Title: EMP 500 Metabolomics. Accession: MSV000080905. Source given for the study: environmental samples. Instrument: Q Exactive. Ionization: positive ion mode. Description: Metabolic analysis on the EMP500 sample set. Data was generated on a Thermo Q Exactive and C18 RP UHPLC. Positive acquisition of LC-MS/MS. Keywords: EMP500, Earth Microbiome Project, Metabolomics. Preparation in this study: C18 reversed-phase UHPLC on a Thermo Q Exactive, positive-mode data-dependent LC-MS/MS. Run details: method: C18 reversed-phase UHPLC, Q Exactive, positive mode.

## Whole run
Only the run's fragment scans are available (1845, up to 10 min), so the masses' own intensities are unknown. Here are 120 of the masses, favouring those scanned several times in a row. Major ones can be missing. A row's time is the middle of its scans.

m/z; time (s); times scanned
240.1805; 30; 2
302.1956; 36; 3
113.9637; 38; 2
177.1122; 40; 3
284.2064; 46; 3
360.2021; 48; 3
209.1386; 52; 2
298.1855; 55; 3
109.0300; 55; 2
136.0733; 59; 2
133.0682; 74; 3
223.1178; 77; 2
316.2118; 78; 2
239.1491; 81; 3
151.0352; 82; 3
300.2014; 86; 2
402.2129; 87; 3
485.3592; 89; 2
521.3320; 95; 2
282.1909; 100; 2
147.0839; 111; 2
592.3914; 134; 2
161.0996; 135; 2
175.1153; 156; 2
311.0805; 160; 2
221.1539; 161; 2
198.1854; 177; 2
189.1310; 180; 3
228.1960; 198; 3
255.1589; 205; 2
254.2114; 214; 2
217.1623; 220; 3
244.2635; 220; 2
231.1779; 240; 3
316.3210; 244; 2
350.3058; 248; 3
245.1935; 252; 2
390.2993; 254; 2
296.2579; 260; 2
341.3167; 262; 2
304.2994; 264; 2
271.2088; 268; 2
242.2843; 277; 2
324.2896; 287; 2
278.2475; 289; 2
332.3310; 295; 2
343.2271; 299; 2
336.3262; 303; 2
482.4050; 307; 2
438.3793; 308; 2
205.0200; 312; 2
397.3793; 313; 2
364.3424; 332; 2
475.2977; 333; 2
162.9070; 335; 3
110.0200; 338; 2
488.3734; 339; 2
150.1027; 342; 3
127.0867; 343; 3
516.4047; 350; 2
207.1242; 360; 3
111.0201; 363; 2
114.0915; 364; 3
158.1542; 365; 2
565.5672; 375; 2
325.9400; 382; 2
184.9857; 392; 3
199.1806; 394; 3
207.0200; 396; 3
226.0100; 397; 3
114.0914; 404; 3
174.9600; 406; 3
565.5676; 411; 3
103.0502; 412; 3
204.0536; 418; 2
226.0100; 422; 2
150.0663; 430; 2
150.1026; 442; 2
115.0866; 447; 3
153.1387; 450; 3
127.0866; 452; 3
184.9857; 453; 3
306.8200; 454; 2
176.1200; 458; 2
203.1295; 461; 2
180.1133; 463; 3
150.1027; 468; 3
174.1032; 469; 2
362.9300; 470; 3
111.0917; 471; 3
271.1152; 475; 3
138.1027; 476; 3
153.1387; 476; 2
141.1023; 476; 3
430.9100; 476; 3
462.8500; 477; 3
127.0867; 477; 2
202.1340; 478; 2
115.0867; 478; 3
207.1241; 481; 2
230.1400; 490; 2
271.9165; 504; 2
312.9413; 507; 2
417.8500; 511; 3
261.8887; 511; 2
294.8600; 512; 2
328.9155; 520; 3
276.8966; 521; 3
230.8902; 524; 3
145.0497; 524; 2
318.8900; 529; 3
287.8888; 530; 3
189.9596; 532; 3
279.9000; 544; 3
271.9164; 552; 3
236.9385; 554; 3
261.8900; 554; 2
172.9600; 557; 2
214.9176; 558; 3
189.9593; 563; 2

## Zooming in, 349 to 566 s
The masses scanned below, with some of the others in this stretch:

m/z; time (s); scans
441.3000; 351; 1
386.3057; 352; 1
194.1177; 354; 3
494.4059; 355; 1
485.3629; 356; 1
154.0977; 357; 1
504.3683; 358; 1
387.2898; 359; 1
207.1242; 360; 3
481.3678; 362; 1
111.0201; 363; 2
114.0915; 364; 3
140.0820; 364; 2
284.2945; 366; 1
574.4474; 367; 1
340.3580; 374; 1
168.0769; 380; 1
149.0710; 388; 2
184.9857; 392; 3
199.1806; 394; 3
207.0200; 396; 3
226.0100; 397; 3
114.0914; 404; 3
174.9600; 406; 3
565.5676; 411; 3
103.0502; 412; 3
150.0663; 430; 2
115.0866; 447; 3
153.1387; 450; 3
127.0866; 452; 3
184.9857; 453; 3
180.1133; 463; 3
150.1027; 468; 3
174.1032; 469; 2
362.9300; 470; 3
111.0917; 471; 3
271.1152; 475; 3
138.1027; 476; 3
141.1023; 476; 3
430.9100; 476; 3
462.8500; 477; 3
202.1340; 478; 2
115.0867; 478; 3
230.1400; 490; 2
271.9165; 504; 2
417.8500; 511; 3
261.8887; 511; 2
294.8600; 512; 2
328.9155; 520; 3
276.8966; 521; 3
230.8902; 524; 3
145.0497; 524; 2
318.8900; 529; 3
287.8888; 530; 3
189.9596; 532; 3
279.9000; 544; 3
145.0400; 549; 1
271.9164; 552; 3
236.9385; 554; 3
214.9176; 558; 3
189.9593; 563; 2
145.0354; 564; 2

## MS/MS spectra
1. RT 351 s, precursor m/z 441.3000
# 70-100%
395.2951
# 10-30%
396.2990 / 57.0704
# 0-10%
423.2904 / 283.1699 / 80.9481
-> Ion C28H41O4+, likely [M+H]+ of C28H40O4; structure open. (p = 0.98). Likely class: Benzene and substituted derivatives.
Ranked candidates for C28H40O4 [M+H]+: 0.11 CC(C)(C)c1cc(-c2cc(C(C)(C)C)c(O)c(C(C)(C)C(=O)O)c2)cc(C(C)(C)C)c1O (in silico); 0.89 none of these
Assigned peaks: m/z 423.2904 C28H39O3+ loss of H2O; m/z 395.2951 C27H39O2+ loss of CH2O2; m/z 283.1699 C19H23O2+; m/z 57.0704 C4H9+

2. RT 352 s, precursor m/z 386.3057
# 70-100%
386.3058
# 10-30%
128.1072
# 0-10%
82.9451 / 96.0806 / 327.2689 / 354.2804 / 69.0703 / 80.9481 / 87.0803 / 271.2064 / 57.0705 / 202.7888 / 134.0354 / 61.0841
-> Best ion formula, uncertain: C25H40NO2+. (p = 0.64).
Assigned peaks: m/z 386.3058 C25H40NO2+ (precursor); m/z 354.2804 C24H36NO+ loss of CH4O; m/z 327.2689 C23H35O+ loss of C2H5NO; m/z 271.2064 C19H27O+; m/z 134.0354 C8H6O2+•; m/z 128.1072 C7H14NO+; m/z 96.0806 C6H10N+; m/z 87.0803 C5H11O+; m/z 69.0703 C5H9+; m/z 57.0705 C4H9+

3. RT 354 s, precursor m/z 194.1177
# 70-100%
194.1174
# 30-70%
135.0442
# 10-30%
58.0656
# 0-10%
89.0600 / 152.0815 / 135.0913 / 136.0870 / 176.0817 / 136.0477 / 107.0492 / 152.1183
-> Composition C11H16NO2+; not identified further. (p = 1.00).
Ranked candidates for C11H16NO2 [M]+: 0.41 (4-carboxyphenyl)methyl-trimethylazanium, C[N+](C)(C)Cc1ccc(C(=O)O)cc1; 0.59 none of these
Assigned peaks: m/z 194.1174 C11H16NO2+ (precursor); m/z 135.0442 C8H7O2+ loss of C3H9N; m/z 58.0656 C3H8N+

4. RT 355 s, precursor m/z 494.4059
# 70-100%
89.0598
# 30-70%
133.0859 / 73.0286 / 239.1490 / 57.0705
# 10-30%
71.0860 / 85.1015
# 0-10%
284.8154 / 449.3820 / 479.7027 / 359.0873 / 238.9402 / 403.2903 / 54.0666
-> Ion C26H56NO7+, likely [M+NH4]+ of C26H52O7; structure open. (p = 0.91). Likely class: Carboxylic acids and derivatives.
Ranked candidates for C26H52O7 [M+NH4]+: 0.09 CCCCCCCCCCCCCCCOCCOCCOCCOCCOCCOC=O (in silico); 0.05 CCCCCCCCCCCCCCCC(=O)OCCOCCOCCOCCOCCO; 0.86 none of these
Assigned peaks: m/z 239.1490 C10H23O6+; m/z 85.1015 C6H13+; m/z 73.0286 C3H5O2+; m/z 71.0860 C5H11+; m/z 57.0705 C4H9+

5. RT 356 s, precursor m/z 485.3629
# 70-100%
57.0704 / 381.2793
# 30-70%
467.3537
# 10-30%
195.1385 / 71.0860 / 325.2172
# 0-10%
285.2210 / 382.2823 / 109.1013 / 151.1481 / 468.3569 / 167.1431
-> Composition C31H49O4+; not identified further. (p = 0.99).
Assigned peaks: m/z 467.3537 C31H47O3+ loss of H2O; m/z 381.2793 C26H37O2+; m/z 325.2172 C22H29O2+; m/z 285.2210 C20H29O+; m/z 195.1385 C12H19O2+; m/z 151.1481 C11H19+; m/z 109.1013 C8H13+; m/z 71.0860 C5H11+; m/z 57.0704 C4H9+

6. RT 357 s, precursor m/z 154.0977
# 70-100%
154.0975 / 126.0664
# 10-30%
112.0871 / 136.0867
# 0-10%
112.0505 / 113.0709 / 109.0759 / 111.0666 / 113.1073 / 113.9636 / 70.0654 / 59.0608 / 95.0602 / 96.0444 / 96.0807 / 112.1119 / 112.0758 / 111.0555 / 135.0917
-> Ion C7H12N3O+, likely [M+H]+ of C7H11N3O; structure open. (p = 0.86).
Ranked candidates for C7H11N3O [M+H]+: 0.23 N-Acetylhistamine, CC(=O)NCCc1c[nH]cn1; 0.77 none of these
Assigned peaks: m/z 154.0975 C7H12N3O+ (precursor); m/z 136.0867 C7H10N3+ loss of H2O; m/z 126.0664 C5H8N3O+ loss of C2H4; m/z 113.0709 C5H9N2O+ loss of C2H3N; m/z 112.0871 C5H10N3+ loss of C2H2O; m/z 112.0505 C4H6N3O+ loss of C3H6; m/z 109.0759 C6H9N2+ loss of CH3NO; m/z 96.0807 C6H10N+ loss of CH2N2O; m/z 96.0444 C5H6NO+ loss of C2H6N2; m/z 95.0602 C5H7N2+ loss of C2H5NO; m/z 70.0654 C4H8N+ loss of C3H4N2O; m/z 59.0608 C2H7N2+ loss of C5H5NO

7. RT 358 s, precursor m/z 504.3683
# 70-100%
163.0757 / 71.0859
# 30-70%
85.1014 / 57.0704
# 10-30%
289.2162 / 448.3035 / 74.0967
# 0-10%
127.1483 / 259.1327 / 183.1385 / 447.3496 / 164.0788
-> Composition C30H50NO5+; not identified further. (p = 0.97).
Assigned peaks: m/z 289.2162 C19H29O2+; m/z 259.1327 C16H19O3+; m/z 183.1385 C11H19O2+; m/z 163.0757 C10H11O2+; m/z 127.1483 C9H19+; m/z 85.1014 C6H13+; m/z 74.0967 C4H12N+; m/z 71.0859 C5H11+; m/z 57.0704 C4H9+

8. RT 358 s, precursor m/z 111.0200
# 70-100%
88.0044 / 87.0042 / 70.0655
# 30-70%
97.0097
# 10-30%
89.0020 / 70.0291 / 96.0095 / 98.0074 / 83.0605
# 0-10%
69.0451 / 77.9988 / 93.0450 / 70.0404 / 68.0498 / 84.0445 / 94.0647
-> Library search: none. Formula: undetermined.

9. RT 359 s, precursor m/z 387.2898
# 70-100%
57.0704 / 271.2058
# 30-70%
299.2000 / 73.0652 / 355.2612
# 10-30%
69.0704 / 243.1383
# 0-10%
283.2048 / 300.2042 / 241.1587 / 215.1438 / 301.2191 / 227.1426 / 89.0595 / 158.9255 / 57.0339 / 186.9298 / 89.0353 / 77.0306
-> Best ion formula, uncertain: C25H39O3+. (p = 0.88).
Assigned peaks: m/z 299.2000 C20H27O2+ loss of C5H12O; m/z 283.2048 C20H27O+; m/z 271.2058 C19H27O+; m/z 243.1383 C16H19O2+; m/z 241.1587 C17H21O+; m/z 227.1426 C16H19O+; m/z 215.1438 C15H19O+; m/z 73.0652 C4H9O+; m/z 69.0704 C5H9+; m/z 57.0704 C4H9+; m/z 57.0339 C3H5O+

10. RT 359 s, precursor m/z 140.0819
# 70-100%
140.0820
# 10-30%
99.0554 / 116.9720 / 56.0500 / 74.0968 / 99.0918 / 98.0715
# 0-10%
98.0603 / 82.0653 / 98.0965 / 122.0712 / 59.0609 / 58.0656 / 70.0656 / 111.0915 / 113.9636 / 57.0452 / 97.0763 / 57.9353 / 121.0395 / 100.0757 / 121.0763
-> Composition C6H10N3O+; not identified further. (p = 0.99).
Assigned peaks: m/z 140.0820 C6H10N3O+ (precursor); m/z 122.0712 C6H8N3+ loss of H2O; m/z 100.0757 C5H10NO+ loss of CN2; m/z 99.0554 C4H7N2O+ loss of C2H3N; m/z 98.0715 C4H8N3+ loss of C2H2O; m/z 98.0603 C5H8NO+ loss of CH2N2; m/z 97.0763 C5H9N2+ loss of HNCO; m/z 82.0653 C5H8N+ loss of CH2N2O; m/z 70.0656 C4H8N+ loss of C2H2N2O; m/z 59.0609 C2H7N2+ loss of C4H3NO; m/z 58.0656 C3H8N+ loss of C3H2N2O; m/z 57.0452 C2H5N2+ loss of C4H5NO; m/z 56.0500 C3H6N+ loss of C3H4N2O

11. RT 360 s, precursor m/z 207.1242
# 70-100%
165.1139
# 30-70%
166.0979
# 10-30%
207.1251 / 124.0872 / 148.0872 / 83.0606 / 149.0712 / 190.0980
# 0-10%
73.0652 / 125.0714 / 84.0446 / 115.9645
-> Composition C10H15N4O+; not identified further. (p = 0.95).
Assigned peaks: m/z 207.1251 C10H15N4O+ (precursor); m/z 190.0980 C10H12N3O+ loss of NH3; m/z 166.0979 C8H12N3O+ loss of C2H3N; m/z 165.1139 C8H13N4+ loss of C2H2O; m/z 149.0712 C8H9N2O+ loss of C2H6N2; m/z 148.0872 C8H10N3+ loss of C2H5NO; m/z 125.0714 C6H9N2O+ loss of C4H6N2; m/z 124.0872 C6H10N3+ loss of C4H5NO; m/z 84.0446 C4H6NO+; m/z 83.0606 C4H7N2+; m/z 73.0652 C4H9O+

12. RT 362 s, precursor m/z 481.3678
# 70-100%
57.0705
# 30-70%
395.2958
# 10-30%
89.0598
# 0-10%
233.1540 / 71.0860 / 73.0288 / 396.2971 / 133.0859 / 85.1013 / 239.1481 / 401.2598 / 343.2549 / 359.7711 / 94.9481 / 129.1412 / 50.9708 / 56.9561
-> Composition C32H49O3+; not identified further. This scan alone may not settle the call. (p = 0.91).
Assigned peaks: m/z 395.2958 C27H39O2+ loss of C5H10O; m/z 233.1540 C15H21O2+; m/z 85.1013 C6H13+; m/z 73.0288 C3H5O2+; m/z 71.0860 C5H11+; m/z 57.0705 C4H9+

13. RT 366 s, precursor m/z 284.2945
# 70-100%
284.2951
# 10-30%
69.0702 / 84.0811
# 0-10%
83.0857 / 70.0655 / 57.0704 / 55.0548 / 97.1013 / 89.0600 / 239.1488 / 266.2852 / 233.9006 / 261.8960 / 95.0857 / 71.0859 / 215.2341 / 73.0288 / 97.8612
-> Composition C18H38NO+; not identified further. Possibly formed in the source. (p = 1.00).
Assigned peaks: m/z 284.2951 C18H38NO+ (precursor); m/z 266.2852 C18H36N+ loss of H2O; m/z 97.1013 C7H13+; m/z 95.0857 C7H11+; m/z 84.0811 C5H10N+; m/z 83.0857 C6H11+; m/z 71.0859 C5H11+; m/z 70.0655 C4H8N+; m/z 69.0702 C5H9+; m/z 57.0704 C4H9+; m/z 55.0548 C4H7+

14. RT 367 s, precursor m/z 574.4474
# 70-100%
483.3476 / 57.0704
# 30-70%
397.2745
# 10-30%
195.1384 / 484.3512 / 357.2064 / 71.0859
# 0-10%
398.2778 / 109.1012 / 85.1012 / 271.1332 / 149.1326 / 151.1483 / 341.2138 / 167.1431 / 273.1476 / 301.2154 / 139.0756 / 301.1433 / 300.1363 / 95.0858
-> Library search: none. Formula: undetermined. Low-mass fragments fit 151.1483 C11H19+, 149.1326 C11H17+, 109.1012 C8H13+, 85.1012 C6H13+, 71.0859 C5H11+, 57.0704 C4H9+.

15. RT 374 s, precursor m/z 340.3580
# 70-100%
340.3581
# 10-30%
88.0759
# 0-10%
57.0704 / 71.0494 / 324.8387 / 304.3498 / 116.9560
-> Ion C22H46NO+, likely [M+H]+ of C22H45NO; structure open. (p = 0.98).
Ranked candidates for C22H45NO [M+H]+: 0.47 N-octadecylbutanamide, CCCCCCCCCCCCCCCCCCNC(=O)CCC; 0.04 2-methyl-N-octadecylpropanamide, CCCCCCCCCCCCCCCCCCNC(=O)C(C)C; 0.49 none of these
Assigned peaks: m/z 340.3581 C22H46NO+ (precursor); m/z 88.0759 C4H10NO+; m/z 71.0494 C4H7O+; m/z 57.0704 C4H9+

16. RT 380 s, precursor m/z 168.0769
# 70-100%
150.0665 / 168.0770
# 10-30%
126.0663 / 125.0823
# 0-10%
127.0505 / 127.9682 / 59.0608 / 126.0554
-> Ion C7H10N3O2+, likely [M+H]+ of C7H9N3O2; structure open. (p = 0.96).
Ranked candidates for C7H9N3O2 [M+H]+: 0.06 N-(6-methoxypyrimidin-4-yl)acetamide, COc1cc(NC(C)=O)ncn1; 0.04 CC(=O)c1c(N)nc(C)[nH]c1=O (in silico); 0.03 N-(2-methyl-6-oxo-1H-pyrimidin-4-yl)acetamide, CC(=O)Nc1cc(=O)[nH]c(C)n1 (in silico); 0.87 none of these
Assigned peaks: m/z 168.0770 C7H10N3O2+ (precursor); m/z 150.0665 C7H8N3O+ loss of H2O; m/z 127.0505 C5H7N2O2+ loss of C2H3N; m/z 126.0663 C5H8N3O+ loss of C2H2O; m/z 126.0554 C6H8NO2+ loss of CH2N2; m/z 59.0608 C2H7N2+

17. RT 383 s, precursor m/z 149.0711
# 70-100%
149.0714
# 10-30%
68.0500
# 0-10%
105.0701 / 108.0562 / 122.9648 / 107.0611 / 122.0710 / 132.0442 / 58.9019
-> Composition C8H9N2O+; not identified further. (p = 0.99).
Assigned peaks: m/z 149.0714 C8H9N2O+ (precursor); m/z 132.0442 C8H6NO+ loss of NH3; m/z 108.0562 C7H8O+•; m/z 107.0611 C6H7N2+ loss of C2H2O; m/z 68.0500 C4H6N+ loss of C4H3NO

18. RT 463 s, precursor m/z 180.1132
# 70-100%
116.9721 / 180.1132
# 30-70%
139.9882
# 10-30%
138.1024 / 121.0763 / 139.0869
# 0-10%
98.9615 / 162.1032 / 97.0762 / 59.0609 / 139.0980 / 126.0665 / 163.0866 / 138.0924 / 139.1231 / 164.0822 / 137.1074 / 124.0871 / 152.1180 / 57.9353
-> Ion C9H14N3O+, likely [M+H]+ of C9H13N3O; structure open.

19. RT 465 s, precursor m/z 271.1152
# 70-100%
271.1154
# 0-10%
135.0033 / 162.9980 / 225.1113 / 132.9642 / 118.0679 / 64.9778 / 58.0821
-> Reads as inorganic or metal-containing ion. This scan alone may not settle the call. (p = 0.78)

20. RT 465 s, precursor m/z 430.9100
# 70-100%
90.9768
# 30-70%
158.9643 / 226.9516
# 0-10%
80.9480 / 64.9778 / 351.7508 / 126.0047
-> Reads as salt cluster ion. (p = 0.80)

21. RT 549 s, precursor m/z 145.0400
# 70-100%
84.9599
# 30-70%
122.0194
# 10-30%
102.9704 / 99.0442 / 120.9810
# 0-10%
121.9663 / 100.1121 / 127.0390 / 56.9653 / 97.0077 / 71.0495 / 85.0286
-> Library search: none. Formula: undetermined.

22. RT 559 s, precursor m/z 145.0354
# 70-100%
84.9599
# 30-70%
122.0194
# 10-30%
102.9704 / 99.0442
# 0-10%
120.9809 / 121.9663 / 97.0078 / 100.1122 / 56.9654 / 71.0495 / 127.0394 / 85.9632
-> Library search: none. Formula: undetermined. Low-mass fragments fit 99.0442 C5H7O2+.

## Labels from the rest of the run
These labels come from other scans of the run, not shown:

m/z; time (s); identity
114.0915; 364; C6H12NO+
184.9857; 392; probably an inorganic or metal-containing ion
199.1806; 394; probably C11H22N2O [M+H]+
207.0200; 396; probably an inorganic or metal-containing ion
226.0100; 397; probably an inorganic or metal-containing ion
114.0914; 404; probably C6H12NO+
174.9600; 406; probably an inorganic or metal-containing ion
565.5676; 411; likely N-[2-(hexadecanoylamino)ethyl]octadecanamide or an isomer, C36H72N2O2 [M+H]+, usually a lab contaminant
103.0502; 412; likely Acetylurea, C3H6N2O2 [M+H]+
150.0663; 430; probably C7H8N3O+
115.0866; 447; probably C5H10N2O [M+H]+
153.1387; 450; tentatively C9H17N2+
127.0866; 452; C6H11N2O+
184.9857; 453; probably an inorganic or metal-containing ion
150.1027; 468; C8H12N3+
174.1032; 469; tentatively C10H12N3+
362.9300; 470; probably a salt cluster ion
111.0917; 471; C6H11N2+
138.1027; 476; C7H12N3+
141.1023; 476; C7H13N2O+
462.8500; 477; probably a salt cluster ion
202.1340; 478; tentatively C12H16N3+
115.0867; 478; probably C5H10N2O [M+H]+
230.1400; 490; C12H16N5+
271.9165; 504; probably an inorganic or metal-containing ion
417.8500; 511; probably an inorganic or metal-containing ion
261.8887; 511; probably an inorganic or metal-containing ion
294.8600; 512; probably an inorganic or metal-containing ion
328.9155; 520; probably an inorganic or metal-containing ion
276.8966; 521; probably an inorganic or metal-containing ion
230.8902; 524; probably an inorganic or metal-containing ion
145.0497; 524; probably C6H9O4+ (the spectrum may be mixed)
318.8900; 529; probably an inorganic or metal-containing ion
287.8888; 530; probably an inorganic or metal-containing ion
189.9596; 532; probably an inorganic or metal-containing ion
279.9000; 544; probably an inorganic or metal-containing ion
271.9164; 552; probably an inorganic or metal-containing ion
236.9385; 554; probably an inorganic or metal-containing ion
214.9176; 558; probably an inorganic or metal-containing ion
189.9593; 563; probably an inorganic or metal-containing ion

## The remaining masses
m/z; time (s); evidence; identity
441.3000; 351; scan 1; probably C28H40O4 [M+H]+
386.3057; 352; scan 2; tentatively C25H40NO2+
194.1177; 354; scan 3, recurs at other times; C11H16NO2+ (perhaps background, or a peak's tail)
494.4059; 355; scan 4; probably C26H52O7 [M+NH4]+
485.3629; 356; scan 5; C31H49O4+
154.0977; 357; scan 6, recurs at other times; probably C7H11N3O [M+H]+ (perhaps background, or a peak's tail)
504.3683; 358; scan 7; C30H50NO5+
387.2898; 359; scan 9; tentatively C25H39O3+
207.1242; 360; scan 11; C10H15N4O+
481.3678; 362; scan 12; probably C32H49O3+
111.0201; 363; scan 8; unassigned
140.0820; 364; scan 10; C6H10N3O+
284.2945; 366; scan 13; C18H38NO+
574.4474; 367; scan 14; unassigned
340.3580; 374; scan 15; probably C22H45NO [M+H]+
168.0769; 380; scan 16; probably C7H9N3O2 [M+H]+
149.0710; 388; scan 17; C8H9N2O+
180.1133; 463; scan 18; probably C9H13N3O [M+H]+
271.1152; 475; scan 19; probably an inorganic or metal-containing ion
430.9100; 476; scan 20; probably a salt cluster ion
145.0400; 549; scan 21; unassigned
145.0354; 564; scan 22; unassigned